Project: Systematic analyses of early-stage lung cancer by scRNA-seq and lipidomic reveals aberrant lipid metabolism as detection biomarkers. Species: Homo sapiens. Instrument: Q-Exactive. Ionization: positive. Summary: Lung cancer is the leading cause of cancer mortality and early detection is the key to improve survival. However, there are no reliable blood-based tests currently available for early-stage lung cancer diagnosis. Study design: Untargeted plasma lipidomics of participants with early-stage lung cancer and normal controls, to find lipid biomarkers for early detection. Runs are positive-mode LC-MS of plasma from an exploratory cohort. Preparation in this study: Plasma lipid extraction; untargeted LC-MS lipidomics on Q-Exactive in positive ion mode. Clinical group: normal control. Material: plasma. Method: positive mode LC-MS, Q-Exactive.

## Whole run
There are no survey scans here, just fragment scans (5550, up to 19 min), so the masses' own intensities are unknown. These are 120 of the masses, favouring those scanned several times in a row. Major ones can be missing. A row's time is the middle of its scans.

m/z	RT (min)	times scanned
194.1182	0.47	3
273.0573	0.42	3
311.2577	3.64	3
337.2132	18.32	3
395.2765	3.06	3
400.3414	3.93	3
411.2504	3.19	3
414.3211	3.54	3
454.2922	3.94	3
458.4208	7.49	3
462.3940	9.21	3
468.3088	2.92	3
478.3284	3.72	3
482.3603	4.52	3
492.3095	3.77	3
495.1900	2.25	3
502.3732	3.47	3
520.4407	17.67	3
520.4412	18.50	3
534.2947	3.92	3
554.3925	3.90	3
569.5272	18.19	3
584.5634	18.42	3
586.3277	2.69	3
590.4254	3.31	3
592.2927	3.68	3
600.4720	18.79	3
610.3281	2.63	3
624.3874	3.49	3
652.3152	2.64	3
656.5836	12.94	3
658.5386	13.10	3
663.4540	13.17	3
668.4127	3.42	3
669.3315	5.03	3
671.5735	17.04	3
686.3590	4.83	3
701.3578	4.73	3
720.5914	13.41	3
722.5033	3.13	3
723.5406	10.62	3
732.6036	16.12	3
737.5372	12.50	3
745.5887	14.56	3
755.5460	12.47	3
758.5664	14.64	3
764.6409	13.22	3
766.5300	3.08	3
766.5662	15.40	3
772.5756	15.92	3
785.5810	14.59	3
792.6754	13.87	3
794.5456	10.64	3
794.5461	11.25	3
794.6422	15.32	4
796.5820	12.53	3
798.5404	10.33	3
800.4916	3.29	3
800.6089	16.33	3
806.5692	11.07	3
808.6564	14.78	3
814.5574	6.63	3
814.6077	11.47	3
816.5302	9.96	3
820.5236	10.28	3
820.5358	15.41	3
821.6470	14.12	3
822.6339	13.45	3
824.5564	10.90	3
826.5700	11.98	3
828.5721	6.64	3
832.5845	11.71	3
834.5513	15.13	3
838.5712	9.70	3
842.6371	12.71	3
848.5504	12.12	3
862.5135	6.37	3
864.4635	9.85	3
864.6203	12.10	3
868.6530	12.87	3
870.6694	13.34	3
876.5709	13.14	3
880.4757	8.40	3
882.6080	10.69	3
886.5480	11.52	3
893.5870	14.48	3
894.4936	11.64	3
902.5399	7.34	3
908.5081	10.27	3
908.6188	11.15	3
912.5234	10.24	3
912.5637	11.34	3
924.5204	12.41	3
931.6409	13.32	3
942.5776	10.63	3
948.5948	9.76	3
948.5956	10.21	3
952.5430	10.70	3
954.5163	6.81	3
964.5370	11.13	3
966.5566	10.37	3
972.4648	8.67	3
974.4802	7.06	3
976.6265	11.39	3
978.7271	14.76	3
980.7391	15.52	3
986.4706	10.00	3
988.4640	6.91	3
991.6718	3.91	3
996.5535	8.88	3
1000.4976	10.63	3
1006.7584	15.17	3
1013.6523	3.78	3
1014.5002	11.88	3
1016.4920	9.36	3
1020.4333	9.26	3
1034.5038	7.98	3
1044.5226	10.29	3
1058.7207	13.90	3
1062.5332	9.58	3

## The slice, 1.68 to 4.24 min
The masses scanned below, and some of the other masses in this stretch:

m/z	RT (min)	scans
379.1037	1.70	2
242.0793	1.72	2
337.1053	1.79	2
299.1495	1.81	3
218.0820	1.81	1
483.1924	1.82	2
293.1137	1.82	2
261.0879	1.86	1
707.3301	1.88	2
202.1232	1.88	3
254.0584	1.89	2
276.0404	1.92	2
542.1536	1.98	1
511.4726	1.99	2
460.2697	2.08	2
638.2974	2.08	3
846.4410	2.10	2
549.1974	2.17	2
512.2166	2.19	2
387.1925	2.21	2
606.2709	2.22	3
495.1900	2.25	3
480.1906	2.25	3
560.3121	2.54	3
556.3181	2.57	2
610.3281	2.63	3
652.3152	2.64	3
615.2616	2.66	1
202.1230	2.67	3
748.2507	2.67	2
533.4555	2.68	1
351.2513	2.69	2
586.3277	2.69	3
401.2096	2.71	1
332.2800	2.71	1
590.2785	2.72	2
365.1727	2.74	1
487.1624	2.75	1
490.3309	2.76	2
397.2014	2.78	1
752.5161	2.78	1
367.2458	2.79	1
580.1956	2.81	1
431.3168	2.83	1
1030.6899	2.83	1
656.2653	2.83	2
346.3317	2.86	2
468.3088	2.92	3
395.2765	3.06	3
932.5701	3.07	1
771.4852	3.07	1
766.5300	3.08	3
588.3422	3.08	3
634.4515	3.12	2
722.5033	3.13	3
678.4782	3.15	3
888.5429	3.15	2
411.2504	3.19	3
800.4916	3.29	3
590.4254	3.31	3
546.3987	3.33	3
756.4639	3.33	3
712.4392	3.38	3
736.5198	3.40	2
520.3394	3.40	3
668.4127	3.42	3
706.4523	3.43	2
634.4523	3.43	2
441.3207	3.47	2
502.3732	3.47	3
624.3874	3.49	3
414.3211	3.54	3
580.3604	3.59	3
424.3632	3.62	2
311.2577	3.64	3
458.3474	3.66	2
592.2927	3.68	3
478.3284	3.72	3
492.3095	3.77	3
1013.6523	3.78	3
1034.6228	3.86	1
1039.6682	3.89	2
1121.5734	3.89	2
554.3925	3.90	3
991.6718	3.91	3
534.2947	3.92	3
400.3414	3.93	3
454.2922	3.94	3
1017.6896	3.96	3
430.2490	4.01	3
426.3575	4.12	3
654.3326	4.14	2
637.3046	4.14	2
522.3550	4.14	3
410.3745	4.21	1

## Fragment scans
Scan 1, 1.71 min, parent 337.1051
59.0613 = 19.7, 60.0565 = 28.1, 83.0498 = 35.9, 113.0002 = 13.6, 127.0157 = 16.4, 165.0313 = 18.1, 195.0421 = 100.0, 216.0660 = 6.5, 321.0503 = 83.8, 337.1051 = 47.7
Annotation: Likely formula C15H22O6 ([M+K]+, ion C15H22KO6+). This ion alone may not settle the call. Confidence 0.83.
Peaks: m/z 83.0498 C5H7O+; m/z 113.0002 C3H6KO2+; m/z 127.0157 C4H8KO2+; m/z 165.0313 C7H10KO2+; m/z 195.0421 C8H12KO3+; m/z 337.1051 precursor

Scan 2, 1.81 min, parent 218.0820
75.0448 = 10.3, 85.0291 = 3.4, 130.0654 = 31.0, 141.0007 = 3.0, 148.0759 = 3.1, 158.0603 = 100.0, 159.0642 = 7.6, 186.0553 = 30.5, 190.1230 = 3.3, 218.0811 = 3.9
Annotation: Likely formula C12H11NO3 ([M+H]+, ion C12H12NO3+). Confidence 0.79.
Peaks: m/z 75.0448 C3H7O2+; m/z 130.0654 C9H8N+; m/z 158.0603 C10H8NO+; m/z 186.0553 C11H8NO2+; m/z 218.0811 precursor

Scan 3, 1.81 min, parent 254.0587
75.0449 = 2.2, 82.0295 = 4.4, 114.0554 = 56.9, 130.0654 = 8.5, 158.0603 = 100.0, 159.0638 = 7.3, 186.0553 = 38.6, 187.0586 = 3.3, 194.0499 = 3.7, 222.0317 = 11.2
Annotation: Best ion formula, uncertain: C12H13ClNO3+. Confidence 0.59.
Peaks: m/z 82.0295 C4H4NO+; m/z 114.0554 C5H8NO2+; m/z 130.0654 C9H8N+; m/z 158.0603 C10H8NO+; m/z 186.0553 C11H8NO2+; m/z 222.0317 C11H9ClNO2+

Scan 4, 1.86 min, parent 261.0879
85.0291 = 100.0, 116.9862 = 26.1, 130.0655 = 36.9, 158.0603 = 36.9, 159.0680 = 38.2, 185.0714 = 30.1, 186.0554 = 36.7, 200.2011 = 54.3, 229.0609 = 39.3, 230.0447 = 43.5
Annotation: Likely calcium adduct ion: CaC7H17N4O4+. Confidence 0.60.

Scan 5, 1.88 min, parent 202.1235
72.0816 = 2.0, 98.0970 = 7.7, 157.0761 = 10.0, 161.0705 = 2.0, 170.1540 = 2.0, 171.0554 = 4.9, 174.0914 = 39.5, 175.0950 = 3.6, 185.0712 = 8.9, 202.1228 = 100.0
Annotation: Best ion formula, uncertain: C13H16NO+. A better scan would help confirm this. Confidence 0.75.
Chance of each structure for C13H15NO [M+H]+: 6-ethoxy-2,4-dimethylquinoline, CCOc1ccc2nc(C)cc(C)c2c1, p=24%; not listed, p=76%
Peaks: m/z 72.0816 C4H10N+; m/z 98.0970 C6H12N+; m/z 174.0914 C11H12NO+; m/z 202.1228 precursor

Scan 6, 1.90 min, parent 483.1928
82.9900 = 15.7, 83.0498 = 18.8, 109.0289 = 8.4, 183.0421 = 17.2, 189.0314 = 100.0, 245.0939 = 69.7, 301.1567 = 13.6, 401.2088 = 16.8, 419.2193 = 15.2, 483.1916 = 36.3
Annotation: Likely metal adduct ion. Confidence 0.58.

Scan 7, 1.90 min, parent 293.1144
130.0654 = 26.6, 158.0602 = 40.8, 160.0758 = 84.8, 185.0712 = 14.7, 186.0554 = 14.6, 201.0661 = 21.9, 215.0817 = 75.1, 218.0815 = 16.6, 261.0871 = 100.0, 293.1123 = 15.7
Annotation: Likely calcium adduct ion: CaC11H22N2O3Na+. Confidence 0.67.

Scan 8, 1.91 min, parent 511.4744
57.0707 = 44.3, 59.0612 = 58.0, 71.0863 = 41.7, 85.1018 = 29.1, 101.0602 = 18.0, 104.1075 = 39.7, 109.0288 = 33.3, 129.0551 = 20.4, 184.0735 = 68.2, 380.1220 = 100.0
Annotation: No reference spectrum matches. Formula: undetermined. Low-mass fragments fit 104.1075 C5H14NO+, 85.1018 C6H13+, 71.0863 C5H11+, 59.0612 C2H7N2+, 57.0707 C4H9+. Often a marker: 104.1075 (choline); isomers are possible.

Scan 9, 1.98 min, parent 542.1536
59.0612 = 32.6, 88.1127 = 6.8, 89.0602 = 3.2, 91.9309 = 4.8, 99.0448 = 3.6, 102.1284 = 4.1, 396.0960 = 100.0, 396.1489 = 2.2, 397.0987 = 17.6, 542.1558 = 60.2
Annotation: Best ion formula, uncertain: C27H25N3NaO8+. Confidence 0.55.
Peaks: m/z 59.0612 C2H7N2+; m/z 88.1127 C5H14N+; m/z 396.0960 C21H15N3NaO4+; m/z 542.1558 precursor

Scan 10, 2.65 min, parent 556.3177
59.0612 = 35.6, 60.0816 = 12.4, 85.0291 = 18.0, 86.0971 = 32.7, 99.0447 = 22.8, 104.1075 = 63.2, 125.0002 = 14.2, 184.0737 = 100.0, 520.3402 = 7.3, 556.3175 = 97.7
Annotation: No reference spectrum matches. Formula: undetermined. Low-mass fragments fit 104.1075 C5H14NO+, 86.0971 C5H12N+, 85.0291 C4H5O2+, 60.0816 C3H10N+, 59.0612 C2H7N2+. Often a marker: 104.1075 (choline), 85.0291 (the acylcarnitine marker); isomers are possible.

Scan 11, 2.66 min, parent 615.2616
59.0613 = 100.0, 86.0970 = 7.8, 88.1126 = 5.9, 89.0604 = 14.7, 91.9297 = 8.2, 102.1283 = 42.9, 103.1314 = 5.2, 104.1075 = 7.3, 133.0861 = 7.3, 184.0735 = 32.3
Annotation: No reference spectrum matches. Formula: undetermined. Low-mass fragments fit 104.1075 C5H14NO+, 102.1283 C6H16N+, 89.0604 C4H9O2+, 88.1126 C5H14N+, 86.0970 C5H12N+, 59.0613 C2H7N2+.

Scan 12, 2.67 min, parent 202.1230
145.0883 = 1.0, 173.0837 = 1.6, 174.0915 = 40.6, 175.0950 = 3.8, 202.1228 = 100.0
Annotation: Tentatively 6-ethoxy-2,4-dimethylquinoline, CCOc1ccc2nc(C)cc(C)c2c1 (C13H15NO, [M+H]+). Confidence 0.67. Likely class: Quinolines and derivatives.
Chance of each structure for C13H15NO [M+H]+: 6-ethoxy-2,4-dimethylquinoline, CCOc1ccc2nc(C)cc(C)c2c1, p=67%; not listed, p=33%
Peaks: m/z 174.0915 C11H12NO+; m/z 202.1228 precursor

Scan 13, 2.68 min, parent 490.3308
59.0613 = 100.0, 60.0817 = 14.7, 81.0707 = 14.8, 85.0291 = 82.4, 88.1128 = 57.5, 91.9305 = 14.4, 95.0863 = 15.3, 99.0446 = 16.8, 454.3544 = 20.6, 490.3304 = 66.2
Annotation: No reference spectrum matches. Formula: undetermined. Mass differences fit HCl to 454.3544. Low-mass fragments fit 95.0863 C7H11+, 88.1128 C5H14N+, 85.0291 C4H5O2+, 81.0707 C6H9+, 60.0817 C3H10N+, 59.0613 C2H7N2+. Often a marker: 85.0291 (the acylcarnitine marker); isomers are possible.

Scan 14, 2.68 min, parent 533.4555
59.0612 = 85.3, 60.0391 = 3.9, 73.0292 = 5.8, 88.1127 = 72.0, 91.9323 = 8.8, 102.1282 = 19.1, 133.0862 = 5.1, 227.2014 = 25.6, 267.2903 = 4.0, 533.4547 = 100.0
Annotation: Ion formula C32H62NaO4+; adduct and structure open. This ion alone may not settle the call. Much of the strong signal is not assigned to this ion.

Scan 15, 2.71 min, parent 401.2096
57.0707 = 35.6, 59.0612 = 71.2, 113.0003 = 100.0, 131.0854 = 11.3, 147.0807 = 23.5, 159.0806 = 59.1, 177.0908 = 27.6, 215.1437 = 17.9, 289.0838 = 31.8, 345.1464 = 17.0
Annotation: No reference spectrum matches. Formula: undetermined. Low-mass fragments fit 59.0612 C2H7N2+, 57.0707 C4H9+.

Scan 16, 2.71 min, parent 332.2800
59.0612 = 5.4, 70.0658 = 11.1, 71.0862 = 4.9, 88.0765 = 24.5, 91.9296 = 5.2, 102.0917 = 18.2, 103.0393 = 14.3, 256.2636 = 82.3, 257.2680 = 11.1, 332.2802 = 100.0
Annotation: Best ion formula, uncertain: C18H38NO4+. Confidence 0.73.
Peaks: m/z 70.0658 C4H8N+; m/z 71.0862 C5H11+; m/z 88.0765 C4H10NO+; m/z 102.0917 C5H12NO+; m/z 103.0393 C4H7O3+; m/z 256.2636 C16H34NO+; m/z 332.2802 precursor

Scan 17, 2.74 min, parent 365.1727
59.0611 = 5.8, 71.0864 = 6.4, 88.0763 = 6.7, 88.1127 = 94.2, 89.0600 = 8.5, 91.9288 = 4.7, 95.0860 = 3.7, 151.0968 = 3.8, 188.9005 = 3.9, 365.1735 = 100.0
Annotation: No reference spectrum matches. Formula: undetermined. Low-mass fragments fit 89.0600 C4H9O2+, 88.1127 C5H14N+, 88.0763 C4H10NO+, 71.0864 C5H11+, 59.0611 C2H7N2+.

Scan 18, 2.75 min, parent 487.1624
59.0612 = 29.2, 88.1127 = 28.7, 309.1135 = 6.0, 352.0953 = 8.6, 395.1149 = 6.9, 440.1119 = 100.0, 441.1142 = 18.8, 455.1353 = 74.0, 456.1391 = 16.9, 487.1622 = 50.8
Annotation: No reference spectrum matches. Formula: undetermined. Low-mass fragments fit 88.1127 C5H14N+, 59.0612 C2H7N2+.

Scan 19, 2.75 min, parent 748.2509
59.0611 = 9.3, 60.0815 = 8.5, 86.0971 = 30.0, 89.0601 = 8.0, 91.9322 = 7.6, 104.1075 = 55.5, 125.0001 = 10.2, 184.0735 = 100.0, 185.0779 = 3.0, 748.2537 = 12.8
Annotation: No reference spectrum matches. Formula: undetermined. Low-mass fragments fit 104.1075 C5H14NO+, 89.0601 C4H9O2+, 86.0971 C5H12N+, 60.0815 C3H10N+, 59.0611 C2H7N2+. Often a marker: 104.1075 (choline); isomers are possible.

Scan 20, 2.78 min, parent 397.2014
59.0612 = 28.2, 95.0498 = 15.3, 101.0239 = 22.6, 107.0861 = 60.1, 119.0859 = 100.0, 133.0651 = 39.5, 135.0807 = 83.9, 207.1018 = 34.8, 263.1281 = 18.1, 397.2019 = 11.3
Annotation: Likely formula C24H28O5 ([M+H]+, ion C24H29O5+). Confidence 0.74.
Peaks: m/z 95.0498 C6H7O+; m/z 101.0239 C4H5O3+; m/z 107.0861 C8H11+; m/z 119.0859 C9H11+; m/z 133.0651 C9H9O+; m/z 135.0807 C9H11O+; m/z 207.1018 C12H15O3+; m/z 263.1281 C15H19O4+; m/z 397.2019 precursor

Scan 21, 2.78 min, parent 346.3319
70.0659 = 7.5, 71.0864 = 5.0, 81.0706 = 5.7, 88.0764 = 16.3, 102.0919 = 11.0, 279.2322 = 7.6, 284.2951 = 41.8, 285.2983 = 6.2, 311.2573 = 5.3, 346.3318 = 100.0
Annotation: [M+H]+ of C20H43NO3; a weak lead is 2-[2-(2-hydroxyethoxy)ethyl-tetradecylamino]ethanol, CCCCCCCCCCCCCCN(CCO)CCOCCO or something close to it. Confidence 0.50.
Peaks: m/z 70.0659 C4H8N+; m/z 71.0864 C5H11+; m/z 81.0706 C6H9+; m/z 88.0764 C4H10NO+; m/z 102.0919 C5H12NO+; m/z 284.2951 C18H38NO+; m/z 346.3318 precursor

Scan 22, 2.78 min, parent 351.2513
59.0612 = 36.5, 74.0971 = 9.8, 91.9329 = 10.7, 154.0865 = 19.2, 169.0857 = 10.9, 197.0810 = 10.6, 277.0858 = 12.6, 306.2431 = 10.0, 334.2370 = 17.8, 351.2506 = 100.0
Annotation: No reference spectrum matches. Formula: undetermined. Low-mass fragments fit 74.0971 C4H12N+, 59.0612 C2H7N2+.

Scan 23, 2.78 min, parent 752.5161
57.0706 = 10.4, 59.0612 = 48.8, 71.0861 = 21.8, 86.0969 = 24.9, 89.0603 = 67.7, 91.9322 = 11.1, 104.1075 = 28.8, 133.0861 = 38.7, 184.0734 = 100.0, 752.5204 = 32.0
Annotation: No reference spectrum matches. Formula: undetermined. Low-mass fragments fit 104.1075 C5H14NO+, 89.0603 C4H9O2+, 86.0969 C5H12N+, 71.0861 C5H11+, 59.0612 C2H7N2+, 57.0706 C4H9+. Often a marker: 104.1075 (choline), 89.0603 (polyethylene glycol unit); isomers are possible.

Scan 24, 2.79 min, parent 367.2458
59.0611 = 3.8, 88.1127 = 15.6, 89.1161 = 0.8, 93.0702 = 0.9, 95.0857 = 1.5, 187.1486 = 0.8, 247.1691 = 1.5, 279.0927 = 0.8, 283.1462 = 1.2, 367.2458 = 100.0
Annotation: Best ion formula, uncertain: C19H36NaO5+. This ion alone may not settle the call.

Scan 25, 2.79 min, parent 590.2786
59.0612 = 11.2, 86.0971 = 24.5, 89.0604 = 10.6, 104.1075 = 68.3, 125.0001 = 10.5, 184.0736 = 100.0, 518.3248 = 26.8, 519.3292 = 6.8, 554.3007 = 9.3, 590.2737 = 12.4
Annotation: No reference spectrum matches. Candidate ion formulas, none certain: C32H45KN3O3S+ 0.59. Top candidate: [M+K]+ of C32H45N3O3S. Under C32H45KN3O3S+: fragment formulas: 125.0001 C4H6KO2+, 104.1075 C5H14NO+, 86.0971 C5H12N+, 59.0612 C2H7N2+.

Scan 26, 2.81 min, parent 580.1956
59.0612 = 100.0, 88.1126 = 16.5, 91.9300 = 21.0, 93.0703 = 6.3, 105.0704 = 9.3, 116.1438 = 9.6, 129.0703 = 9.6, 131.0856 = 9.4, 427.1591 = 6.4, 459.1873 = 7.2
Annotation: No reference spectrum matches. Formula: undetermined. Low-mass fragments fit 129.0703 C10H9+, 116.1438 C7H18N+, 105.0704 C8H9+, 93.0703 C7H9+, 88.1126 C5H14N+, 59.0612 C2H7N2+.

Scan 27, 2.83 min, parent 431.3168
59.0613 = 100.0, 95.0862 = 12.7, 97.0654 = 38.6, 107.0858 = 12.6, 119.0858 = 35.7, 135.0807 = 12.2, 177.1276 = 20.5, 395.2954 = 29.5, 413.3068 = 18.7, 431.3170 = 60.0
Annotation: Best ion formula, uncertain: C27H43O4+. Confidence 0.78. Likely class: Steroids and steroid derivatives.
Peaks: m/z 95.0862 C7H11+; m/z 97.0654 C6H9O+; m/z 107.0858 C8H11+; m/z 119.0858 C9H11+; m/z 135.0807 C9H11O+; m/z 177.1276 C12H17O+; m/z 395.2954 C27H39O2+; m/z 413.3068 C27H41O3+; m/z 431.3170 precursor

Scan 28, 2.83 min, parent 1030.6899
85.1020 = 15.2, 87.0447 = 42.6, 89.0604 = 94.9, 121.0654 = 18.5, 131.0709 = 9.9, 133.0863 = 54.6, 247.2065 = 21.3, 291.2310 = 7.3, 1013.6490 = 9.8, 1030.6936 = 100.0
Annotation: Likely CCCCCCCCCc1ccc(OCCOCCOCCOCCOCCOCCOCCOCCOCCOCCOCCOCCOCCOCCOCCOCCOCCOCCO)cc1 (C51H96O19, [M+NH4]+). Confidence 0.72.
Chance of each structure for C51H96O19 [M+NH4]+: CCCCCCCCCc1ccc(OCCOCCOCCOCCOCCOCCOCCOCCOCCOCCOCCOCCOCCOCCOCCOCCOCCOCCO)cc1, p=72%; not listed, p=28%
Peaks: m/z 85.1020 C6H13+; m/z 87.0447 C4H7O2+; m/z 89.0604 C4H9O2+; m/z 121.0654 C8H9O+; m/z 131.0709 C6H11O3+; m/z 133.0863 C6H13O3+; m/z 247.2065 C17H27O+; m/z 291.2310 C19H31O2+; m/z 1030.6936 precursor

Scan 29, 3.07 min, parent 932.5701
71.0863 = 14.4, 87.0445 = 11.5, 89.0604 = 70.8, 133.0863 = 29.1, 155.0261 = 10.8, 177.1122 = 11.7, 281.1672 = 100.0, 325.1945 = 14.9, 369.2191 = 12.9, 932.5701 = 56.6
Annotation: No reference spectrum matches. Formula: undetermined. Low-mass fragments fit 89.0604 C4H9O2+, 87.0445 C4H7O2+, 71.0863 C5H11+. Often a marker: 89.0604 (polyethylene glycol unit); isomers are possible.

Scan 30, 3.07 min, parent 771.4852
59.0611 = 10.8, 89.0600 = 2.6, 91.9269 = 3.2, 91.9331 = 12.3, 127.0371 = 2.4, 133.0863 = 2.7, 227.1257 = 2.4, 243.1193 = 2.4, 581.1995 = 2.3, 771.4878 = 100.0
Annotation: Ion formula C39H72NaO13+; adduct and structure open. This ion alone may not settle the call.

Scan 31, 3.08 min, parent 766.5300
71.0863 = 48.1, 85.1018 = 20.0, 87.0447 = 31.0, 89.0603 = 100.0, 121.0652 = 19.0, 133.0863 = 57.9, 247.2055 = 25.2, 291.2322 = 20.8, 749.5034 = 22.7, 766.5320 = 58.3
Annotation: [M+NH4]+ of C39H72O13; a weak lead is CCCCCCCCCc1ccc(OCCOCCOCCOCCOCCOCCOCCOCCOCCOCCOCCOCCO)cc1 or something close to it. Confidence 0.52.
Chance of each structure for C39H72O13 [M+NH4]+: CCCCCCCCCc1ccc(OCCOCCOCCOCCOCCOCCOCCOCCOCCOCCOCCOCCO)cc1, p=33%; CCCCCCC(C)(C)c1ccc(OCCOCCOCCOCCOCCOCCOCCOCCOCCOCCOCCOCCO)cc1, p=4%; not listed, p=63%
Peaks: m/z 71.0863 C5H11+; m/z 85.1018 C6H13+; m/z 87.0447 C4H7O2+; m/z 89.0603 C4H9O2+; m/z 121.0652 C8H9O+; m/z 133.0863 C6H13O3+; m/z 247.2055 C17H27O+; m/z 291.2322 C19H31O2+; m/z 749.5034 C39H73O13+; m/z 766.5320 precursor

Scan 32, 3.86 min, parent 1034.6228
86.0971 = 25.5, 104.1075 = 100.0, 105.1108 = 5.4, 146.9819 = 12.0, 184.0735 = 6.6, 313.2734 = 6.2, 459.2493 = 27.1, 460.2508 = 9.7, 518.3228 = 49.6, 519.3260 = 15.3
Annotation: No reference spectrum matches. Formula: undetermined. Low-mass fragments fit 104.1075 C5H14NO+, 86.0971 C5H12N+. Often a marker: 104.1075 (choline); isomers are possible.

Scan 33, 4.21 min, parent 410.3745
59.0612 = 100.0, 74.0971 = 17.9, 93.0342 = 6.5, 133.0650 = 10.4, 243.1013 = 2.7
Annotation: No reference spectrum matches. Candidate ion formulas, none certain: C24H48N3O2+ 0.26. Low-mass fragments fit 74.0971 C4H12N+, 59.0612 C2H7N2+.

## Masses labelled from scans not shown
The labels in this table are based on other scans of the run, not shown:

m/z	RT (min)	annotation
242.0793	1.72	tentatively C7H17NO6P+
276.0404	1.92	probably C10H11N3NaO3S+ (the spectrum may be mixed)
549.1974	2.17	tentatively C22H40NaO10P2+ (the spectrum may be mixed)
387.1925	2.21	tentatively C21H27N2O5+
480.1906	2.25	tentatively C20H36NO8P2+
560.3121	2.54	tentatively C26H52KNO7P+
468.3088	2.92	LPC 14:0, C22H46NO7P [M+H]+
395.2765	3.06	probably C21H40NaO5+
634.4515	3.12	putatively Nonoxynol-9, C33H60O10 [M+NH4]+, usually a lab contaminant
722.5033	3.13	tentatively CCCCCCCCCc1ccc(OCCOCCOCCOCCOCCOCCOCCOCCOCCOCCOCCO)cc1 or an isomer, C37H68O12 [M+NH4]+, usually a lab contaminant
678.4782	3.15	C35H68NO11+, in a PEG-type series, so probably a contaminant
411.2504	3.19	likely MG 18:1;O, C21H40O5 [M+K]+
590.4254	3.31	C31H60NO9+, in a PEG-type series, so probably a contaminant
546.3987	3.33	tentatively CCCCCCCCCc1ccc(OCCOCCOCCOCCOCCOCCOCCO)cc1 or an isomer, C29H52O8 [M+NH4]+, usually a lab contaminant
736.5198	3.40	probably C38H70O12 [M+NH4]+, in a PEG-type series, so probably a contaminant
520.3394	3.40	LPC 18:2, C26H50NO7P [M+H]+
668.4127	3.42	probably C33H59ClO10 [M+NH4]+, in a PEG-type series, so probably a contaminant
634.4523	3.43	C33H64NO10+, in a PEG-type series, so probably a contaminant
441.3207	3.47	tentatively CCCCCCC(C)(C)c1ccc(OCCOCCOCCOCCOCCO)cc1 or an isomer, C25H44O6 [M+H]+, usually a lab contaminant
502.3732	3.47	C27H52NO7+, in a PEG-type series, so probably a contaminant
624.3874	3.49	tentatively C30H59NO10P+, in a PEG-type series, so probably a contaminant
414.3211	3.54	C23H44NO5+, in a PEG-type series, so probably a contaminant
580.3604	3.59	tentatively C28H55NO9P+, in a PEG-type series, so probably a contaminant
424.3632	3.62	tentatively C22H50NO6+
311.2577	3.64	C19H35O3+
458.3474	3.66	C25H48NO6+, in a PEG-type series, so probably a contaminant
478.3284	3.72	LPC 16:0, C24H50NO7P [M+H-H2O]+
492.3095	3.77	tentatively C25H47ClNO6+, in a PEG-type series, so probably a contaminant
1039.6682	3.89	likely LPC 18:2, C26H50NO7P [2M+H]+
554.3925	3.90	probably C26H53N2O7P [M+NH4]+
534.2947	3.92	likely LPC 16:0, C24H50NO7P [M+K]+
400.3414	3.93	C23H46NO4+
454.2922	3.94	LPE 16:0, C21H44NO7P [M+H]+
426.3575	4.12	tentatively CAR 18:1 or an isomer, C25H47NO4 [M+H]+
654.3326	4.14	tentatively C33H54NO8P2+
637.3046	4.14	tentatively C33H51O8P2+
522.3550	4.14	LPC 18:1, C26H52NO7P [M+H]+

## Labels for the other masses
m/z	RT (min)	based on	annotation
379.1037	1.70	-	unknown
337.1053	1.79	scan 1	probably C15H22O6 [M+K]+
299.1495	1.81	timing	probably [M+H]+ of the molecule that gives 337.1053 (C15H22O6)
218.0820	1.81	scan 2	probably C12H11NO3 [M+H]+
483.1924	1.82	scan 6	probably a metal adduct ion
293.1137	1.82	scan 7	probably a calcium adduct ion
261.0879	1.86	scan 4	probably a calcium adduct ion
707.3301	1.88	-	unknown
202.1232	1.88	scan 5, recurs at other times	tentatively C13H16NO+ (perhaps background, or a peak's tail)
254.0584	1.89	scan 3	tentatively C12H13ClNO3+
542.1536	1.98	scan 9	tentatively C27H25N3NaO8+
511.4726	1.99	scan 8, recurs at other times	unknown (perhaps background, or a peak's tail)
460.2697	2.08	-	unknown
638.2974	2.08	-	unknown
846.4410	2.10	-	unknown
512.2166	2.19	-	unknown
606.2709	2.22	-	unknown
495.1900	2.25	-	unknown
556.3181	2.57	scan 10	unknown
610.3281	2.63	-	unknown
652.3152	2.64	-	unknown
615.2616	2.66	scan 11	unknown
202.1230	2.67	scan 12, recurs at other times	tentatively 6-ethoxy-2,4-dimethylquinoline, C13H15NO [M+H]+ (perhaps background, or a peak's tail)
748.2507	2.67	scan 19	unknown
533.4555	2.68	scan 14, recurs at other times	probably C32H62NaO4+ (the spectrum may be mixed) (perhaps background, or a peak's tail)
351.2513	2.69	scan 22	unknown
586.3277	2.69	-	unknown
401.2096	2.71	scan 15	unknown
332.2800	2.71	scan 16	tentatively C18H38NO4+
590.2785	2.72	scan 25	unknown
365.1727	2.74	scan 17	unknown
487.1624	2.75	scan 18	unknown
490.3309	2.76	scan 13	unknown
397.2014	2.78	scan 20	probably C24H28O5 [M+H]+
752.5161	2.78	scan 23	unknown
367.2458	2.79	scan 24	tentatively C19H36NaO5+
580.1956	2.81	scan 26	unknown
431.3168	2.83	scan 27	tentatively C27H43O4+
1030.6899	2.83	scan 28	likely CCCCCCCCCc1ccc(OCCOCCOCCOCCOCCOCCOCCOCCOCCOCCOCCOCCOCCOCCOCCOCCOCCOCCO)cc1, C51H96O19 [M+NH4]+, usually a lab contaminant
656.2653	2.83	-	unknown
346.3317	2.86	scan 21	tentatively 2-[2-(2-hydroxyethoxy)ethyl-tetradecylamino]ethanol or an isomer, C20H43NO3 [M+H]+, usually a lab contaminant
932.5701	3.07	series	likely a PEG-type polymer or detergent, one of a series 44.026 Da apart in neutral mass
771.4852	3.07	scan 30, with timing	probably [M+Na]+ of the molecule that gives 766.5300 (C39H72O13), usually a lab contaminant
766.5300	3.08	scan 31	tentatively CCCCCCCCCc1ccc(OCCOCCOCCOCCOCCOCCOCCOCCOCCOCCOCCOCCO)cc1 or an isomer, C39H72O13 [M+NH4]+, usually a lab contaminant
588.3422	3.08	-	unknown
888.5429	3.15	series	likely a PEG-type polymer or detergent, one of a series 44.026 Da apart in neutral mass
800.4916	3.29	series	likely a PEG-type polymer or detergent, one of a series 44.026 Da apart in neutral mass
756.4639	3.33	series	likely a PEG-type polymer or detergent, one of a series 44.026 Da apart in neutral mass
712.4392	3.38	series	likely a PEG-type polymer or detergent, one of a series 44.026 Da apart in neutral mass
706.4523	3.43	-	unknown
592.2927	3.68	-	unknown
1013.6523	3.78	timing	probably [2M+Na]+ of the molecule that gives 478.3284 (LPC 16:0)
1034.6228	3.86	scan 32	unknown
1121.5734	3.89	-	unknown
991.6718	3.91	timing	probably [2M+H]+ of the molecule that gives 534.2947 (likely LPC 16:0)
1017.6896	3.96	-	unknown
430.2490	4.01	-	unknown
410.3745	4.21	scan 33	unknown

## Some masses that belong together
- At 1.79 min, 2 masses probably come from one molecule, C15H22O6: 337.1053 [M+K]+ and 299.1495 [M+H]+.
- At 3.08 min, 2 masses probably come from one molecule, tentatively CCCCCCCCCc1ccc(OCCOCCOCCOCCOCCOCCOCCOCCOCCOCCOCCOCCO)cc1 or an isomer (C39H72O13), usually a lab contaminant: 766.5300 [M+NH4]+ and 771.4852 [M+Na]+.
- At 3.72 min, 2 masses probably come from one molecule, LPC 16:0 (C24H50NO7P): 478.3284 [M+H-H2O]+ and 1013.6523 [2M+Na]+.
- At 3.92 min, 2 masses probably come from one molecule, likely LPC 16:0 (C24H50NO7P): 534.2947 [M+K]+ and 991.6718 [2M+H]+.